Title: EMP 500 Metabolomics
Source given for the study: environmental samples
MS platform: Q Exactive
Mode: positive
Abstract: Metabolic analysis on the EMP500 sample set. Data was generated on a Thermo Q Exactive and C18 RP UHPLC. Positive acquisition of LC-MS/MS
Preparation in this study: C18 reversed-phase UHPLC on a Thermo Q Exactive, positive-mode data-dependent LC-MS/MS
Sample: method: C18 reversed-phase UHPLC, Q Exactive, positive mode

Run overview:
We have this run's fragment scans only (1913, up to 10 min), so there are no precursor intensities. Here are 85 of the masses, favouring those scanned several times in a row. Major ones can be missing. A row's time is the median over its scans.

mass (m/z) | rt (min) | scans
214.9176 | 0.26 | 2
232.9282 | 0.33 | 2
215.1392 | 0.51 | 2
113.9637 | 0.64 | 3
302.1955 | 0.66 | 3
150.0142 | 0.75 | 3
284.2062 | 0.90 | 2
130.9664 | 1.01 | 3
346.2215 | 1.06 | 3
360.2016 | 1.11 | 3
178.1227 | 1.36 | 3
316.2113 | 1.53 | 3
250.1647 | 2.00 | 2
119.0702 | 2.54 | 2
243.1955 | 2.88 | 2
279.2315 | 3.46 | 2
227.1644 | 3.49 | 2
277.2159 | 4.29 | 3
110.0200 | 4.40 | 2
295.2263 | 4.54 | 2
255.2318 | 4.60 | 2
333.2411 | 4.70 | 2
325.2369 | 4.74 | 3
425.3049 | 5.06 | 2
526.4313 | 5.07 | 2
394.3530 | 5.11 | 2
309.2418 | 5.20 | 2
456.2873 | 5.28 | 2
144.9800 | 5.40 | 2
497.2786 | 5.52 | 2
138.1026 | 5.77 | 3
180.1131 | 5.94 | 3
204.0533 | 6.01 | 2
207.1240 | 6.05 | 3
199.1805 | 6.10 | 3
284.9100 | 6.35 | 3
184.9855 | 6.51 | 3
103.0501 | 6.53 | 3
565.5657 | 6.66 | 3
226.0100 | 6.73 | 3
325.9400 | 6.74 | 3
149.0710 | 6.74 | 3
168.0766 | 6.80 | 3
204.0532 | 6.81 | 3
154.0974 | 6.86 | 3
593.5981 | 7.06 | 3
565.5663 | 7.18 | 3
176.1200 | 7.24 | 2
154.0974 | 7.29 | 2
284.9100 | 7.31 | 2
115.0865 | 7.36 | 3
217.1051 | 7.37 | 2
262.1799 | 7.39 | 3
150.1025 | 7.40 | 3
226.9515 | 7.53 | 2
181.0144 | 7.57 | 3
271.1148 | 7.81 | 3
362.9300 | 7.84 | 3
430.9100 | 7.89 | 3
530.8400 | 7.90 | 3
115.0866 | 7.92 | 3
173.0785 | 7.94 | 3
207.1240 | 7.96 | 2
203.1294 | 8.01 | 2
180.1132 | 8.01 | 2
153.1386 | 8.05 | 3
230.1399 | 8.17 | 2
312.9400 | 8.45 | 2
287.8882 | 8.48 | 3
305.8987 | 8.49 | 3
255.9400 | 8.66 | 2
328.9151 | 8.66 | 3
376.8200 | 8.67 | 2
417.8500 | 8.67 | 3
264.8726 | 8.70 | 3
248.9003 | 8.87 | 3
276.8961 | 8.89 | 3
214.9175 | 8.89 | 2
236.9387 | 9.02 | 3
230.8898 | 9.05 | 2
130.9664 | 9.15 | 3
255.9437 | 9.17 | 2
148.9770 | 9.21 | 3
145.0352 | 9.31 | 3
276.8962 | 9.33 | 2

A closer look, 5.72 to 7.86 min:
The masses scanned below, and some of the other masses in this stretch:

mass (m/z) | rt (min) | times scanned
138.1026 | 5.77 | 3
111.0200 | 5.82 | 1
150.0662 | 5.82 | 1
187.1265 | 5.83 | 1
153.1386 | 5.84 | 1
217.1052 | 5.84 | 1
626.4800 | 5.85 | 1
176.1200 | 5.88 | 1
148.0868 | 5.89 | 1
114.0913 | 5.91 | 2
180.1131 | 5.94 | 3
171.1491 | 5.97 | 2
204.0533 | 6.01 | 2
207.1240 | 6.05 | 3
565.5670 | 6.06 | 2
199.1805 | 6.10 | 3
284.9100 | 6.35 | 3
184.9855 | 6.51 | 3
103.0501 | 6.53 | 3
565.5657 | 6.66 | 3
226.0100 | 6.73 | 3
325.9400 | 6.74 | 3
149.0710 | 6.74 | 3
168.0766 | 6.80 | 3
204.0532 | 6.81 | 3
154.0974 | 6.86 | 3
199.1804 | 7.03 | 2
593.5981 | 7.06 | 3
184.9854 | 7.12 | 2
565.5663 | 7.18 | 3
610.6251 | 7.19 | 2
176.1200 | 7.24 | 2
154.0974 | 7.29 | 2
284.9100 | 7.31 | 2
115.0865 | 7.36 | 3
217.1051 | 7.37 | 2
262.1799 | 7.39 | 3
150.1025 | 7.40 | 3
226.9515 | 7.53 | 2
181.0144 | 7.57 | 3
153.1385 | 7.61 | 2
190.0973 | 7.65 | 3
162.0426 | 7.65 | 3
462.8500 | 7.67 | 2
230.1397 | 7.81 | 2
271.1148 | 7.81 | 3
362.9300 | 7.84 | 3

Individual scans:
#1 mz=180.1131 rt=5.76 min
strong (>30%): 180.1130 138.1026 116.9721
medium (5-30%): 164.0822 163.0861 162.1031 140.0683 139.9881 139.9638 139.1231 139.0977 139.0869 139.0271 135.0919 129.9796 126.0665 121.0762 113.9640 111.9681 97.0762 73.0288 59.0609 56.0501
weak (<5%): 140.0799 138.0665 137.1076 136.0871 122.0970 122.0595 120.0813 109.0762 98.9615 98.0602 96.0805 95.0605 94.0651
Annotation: Best ion formula, uncertain: C9H14N3O+. A better scan would help confirm this. Confidence 0.73.
Assigned peaks:
- 56.0501 C3H6N+
- 59.0609 C2H7N2+
- 94.0651 C6H8N+ loss of C3H6N2O
- 95.0605 C5H7N2+ loss of C4H7NO
- 96.0805 C6H10N+ loss of C3H4N2O
- 97.0762 C5H9N2+ loss of C4H5NO
- 98.0602 C5H8NO+ loss of C4H6N2
- 109.0762 C6H9N2+ loss of C3H5NO
- 120.0813 C8H10N+ loss of CH4N2O
- 121.0762 C7H9N2+ loss of C2H5NO
- 122.0595 C7H8NO+ loss of C2H6N2
- 122.0970 C8H12N+ loss of CH2N2O
- 126.0665 C5H8N3O+ loss of C4H6
- 135.0919 C8H11N2+ loss of CH3NO
- 136.0871 C7H10N3+ loss of C2H4O
- 137.1076 C8H13N2+ loss of HNCO
- 138.0665 C6H8N3O+ loss of C3H6
- 138.1026 C7H12N3+ loss of C2H2O
- 139.0869 C7H11N2O+ loss of C2H3N
- 162.1031 C9H12N3+ loss of H2O
- 163.0861 C9H11N2O+ loss of NH3
- 164.0822 C8H10N3O+ loss of CH4
- 180.1130 C9H14N3O+ (precursor)

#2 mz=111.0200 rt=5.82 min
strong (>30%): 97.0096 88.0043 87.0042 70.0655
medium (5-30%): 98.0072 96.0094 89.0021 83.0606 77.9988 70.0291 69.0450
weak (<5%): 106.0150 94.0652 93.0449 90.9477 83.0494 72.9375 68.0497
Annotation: No confident formula. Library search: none.

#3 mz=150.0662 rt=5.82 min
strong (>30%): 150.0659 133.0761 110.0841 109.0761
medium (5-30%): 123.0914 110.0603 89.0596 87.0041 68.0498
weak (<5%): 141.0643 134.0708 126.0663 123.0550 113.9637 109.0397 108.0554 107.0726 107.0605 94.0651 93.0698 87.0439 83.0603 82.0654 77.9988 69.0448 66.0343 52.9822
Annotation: Best ion formula, uncertain: C7H8N3O+.

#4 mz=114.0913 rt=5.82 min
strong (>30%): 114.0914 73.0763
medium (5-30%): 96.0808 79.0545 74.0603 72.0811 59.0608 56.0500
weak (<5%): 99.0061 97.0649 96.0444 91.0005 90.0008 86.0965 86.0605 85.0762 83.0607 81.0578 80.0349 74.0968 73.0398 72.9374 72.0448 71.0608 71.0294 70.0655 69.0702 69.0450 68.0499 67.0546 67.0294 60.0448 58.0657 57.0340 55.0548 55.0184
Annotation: Likely formula C6H11NO ([M+H]+, ion C6H12NO+).

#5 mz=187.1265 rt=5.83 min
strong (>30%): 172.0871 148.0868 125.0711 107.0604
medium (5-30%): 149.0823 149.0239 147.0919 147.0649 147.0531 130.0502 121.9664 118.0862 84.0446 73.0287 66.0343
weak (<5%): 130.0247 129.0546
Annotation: No confident formula. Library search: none.

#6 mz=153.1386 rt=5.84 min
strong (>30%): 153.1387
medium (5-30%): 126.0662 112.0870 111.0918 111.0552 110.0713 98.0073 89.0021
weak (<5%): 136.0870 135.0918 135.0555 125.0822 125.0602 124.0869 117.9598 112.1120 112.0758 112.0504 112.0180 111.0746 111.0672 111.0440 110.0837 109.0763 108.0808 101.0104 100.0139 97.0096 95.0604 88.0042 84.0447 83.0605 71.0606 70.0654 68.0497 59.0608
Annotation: Best ion formula, uncertain: C9H17N2+. A better scan would help confirm this.

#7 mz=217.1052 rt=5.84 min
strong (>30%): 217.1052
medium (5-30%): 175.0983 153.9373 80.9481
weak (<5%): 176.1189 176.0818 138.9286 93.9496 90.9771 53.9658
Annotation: Likely inorganic or metal-containing ion. A better scan would help confirm this. Confidence 0.76.

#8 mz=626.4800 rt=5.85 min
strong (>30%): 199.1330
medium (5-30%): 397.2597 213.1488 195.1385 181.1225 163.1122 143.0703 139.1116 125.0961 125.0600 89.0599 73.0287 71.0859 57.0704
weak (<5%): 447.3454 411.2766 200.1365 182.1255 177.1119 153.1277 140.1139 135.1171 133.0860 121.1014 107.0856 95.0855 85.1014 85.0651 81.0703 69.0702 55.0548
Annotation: By mass alone: 163.1122 C11H15O+, 125.0600 C7H9O2+, 89.0599 C4H9O2+, 73.0287 C3H5O2+, 71.0859 C5H11+, 57.0704 C4H9+. Ranked ion formulas (unconfirmed): C39H64NO5+ 0.28. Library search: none.

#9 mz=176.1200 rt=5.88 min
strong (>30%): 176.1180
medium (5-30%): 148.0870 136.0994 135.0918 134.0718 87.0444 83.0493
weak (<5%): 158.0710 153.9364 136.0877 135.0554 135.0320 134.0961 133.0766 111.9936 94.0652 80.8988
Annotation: Best ion formula, uncertain: C10H14N3+. Confidence 0.88.
Assigned peaks:
- 94.0652 C6H8N+ loss of C4H6N2
- 133.0766 C8H9N2+ loss of C2H5N
- 134.0718 C7H8N3+ loss of C3H6
- 134.0961 C9H12N+ loss of CH2N2
- 135.0918 C8H11N2+ loss of C2H3N
- 136.0877 C7H10N3+ loss of C3H4
- 136.0994 C8H12N2+•
- 148.0870 C8H10N3+ loss of C2H4
- 176.1180 C10H14N3+ (precursor)

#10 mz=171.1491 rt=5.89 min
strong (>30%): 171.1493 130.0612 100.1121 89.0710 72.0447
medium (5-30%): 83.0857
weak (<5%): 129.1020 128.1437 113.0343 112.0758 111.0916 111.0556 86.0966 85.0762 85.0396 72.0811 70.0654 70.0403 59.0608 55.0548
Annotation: Likely formula C9H18N2O ([M+H]+, ion C9H19N2O+). Confidence 0.92.
Assigned peaks:
- 59.0608 C2H7N2+
- 72.0447 C3H6NO+ loss of C6H13N
- 83.0857 C6H11+ loss of C3H8N2O
- 89.0710 C3H9N2O+ loss of C6H10
- 100.1121 C6H14N+ loss of C3H5NO
- 112.0758 C6H10NO+ loss of C3H9N
- 171.1493 C9H19N2O+ (precursor)

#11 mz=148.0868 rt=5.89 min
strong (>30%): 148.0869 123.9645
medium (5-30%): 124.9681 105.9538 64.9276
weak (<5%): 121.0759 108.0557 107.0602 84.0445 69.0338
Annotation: Best ion formula, uncertain: C8H10N3+. A better scan would help confirm this. Much of the strong signal is not assigned to this ion.

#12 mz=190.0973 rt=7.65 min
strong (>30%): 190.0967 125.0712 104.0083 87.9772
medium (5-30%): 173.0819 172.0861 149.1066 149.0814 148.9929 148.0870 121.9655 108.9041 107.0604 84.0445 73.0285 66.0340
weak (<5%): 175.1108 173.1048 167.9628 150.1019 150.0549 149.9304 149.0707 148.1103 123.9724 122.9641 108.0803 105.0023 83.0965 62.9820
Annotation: Best ion formula, uncertain: C10H12N3O+.

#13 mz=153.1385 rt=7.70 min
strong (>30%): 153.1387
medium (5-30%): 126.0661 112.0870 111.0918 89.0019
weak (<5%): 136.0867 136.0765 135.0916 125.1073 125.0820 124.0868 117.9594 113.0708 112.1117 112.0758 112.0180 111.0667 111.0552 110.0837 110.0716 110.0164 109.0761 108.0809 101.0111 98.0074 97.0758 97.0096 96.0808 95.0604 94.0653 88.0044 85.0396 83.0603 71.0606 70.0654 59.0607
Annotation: Best ion formula, uncertain: C9H17N2+.

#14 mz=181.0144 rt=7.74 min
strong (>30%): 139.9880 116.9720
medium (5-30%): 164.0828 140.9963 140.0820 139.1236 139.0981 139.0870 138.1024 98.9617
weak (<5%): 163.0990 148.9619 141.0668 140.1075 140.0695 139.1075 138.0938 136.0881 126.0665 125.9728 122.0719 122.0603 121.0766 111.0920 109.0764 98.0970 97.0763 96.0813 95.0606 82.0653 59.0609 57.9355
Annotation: Probably not a sample metabolite as such: nickel adduct ion, NiC6H9N3+. Confidence 0.54.

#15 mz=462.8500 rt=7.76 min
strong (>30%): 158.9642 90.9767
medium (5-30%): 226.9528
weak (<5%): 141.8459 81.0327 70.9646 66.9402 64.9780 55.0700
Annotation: Probably not a sample metabolite as such: salt cluster ion, C4H8O10Cl2Na6K+. Confidence 0.87.

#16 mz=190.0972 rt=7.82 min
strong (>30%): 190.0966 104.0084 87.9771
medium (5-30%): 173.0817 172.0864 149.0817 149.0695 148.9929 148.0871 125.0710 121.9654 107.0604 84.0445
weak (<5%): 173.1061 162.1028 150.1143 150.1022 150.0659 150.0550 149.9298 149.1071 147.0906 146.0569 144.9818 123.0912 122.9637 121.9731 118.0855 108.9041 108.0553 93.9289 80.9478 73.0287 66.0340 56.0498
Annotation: Best ion formula, uncertain: C10H12N3O+.

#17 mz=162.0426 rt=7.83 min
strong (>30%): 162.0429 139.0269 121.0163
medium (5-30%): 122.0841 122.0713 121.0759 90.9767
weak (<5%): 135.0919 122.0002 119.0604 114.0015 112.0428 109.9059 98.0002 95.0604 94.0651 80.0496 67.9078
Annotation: Best ion formula, uncertain: C6H9KN3+. This ion alone may not settle the call.

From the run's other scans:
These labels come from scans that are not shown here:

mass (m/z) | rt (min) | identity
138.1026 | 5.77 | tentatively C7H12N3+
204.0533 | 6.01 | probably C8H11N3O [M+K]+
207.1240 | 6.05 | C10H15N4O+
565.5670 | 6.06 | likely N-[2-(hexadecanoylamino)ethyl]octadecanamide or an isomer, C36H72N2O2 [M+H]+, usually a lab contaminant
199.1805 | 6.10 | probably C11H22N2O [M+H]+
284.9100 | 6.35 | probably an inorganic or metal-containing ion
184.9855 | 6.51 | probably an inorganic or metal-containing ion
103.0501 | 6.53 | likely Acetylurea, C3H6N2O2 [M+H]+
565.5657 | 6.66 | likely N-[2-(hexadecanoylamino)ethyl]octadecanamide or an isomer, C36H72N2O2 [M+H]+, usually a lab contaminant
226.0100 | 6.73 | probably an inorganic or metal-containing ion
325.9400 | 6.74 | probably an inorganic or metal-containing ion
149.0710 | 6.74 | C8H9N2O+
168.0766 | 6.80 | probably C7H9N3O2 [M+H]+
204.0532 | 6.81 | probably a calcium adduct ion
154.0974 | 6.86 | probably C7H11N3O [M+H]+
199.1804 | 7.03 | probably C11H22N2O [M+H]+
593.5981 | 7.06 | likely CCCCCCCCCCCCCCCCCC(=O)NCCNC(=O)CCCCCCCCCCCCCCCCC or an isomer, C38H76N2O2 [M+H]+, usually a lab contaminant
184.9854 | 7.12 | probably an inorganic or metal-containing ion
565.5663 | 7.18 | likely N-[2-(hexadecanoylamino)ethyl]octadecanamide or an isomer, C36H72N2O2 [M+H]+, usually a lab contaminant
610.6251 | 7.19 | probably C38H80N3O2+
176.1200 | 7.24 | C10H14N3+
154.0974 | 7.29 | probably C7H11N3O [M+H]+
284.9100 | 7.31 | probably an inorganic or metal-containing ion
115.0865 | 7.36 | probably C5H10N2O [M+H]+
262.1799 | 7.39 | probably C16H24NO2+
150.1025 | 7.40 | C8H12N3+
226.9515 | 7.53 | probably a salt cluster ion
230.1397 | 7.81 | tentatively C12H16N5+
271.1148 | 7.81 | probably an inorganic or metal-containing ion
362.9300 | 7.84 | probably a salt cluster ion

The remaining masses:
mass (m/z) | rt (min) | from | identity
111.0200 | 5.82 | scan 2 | no label
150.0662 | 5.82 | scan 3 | tentatively C7H8N3O+
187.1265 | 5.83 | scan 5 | no label
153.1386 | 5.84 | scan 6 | tentatively C9H17N2+
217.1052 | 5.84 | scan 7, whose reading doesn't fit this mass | no label
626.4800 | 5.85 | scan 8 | no label
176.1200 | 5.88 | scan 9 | tentatively C10H14N3+
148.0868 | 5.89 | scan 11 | tentatively C8H10N3+ (the spectrum may be mixed)
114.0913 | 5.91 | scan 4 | probably C6H11NO [M+H]+
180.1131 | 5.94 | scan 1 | tentatively C9H14N3O+
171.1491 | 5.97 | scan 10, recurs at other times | probably C9H18N2O [M+H]+ (perhaps background, or a peak's tail)
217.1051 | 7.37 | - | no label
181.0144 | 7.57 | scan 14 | probably a nickel adduct ion
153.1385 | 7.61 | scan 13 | tentatively C9H17N2+
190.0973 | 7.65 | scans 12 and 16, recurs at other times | tentatively C10H12N3O+ (perhaps background, or a peak's tail)
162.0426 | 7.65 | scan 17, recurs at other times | tentatively C6H9KN3+ (perhaps background, or a peak's tail)
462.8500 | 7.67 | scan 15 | probably a salt cluster ion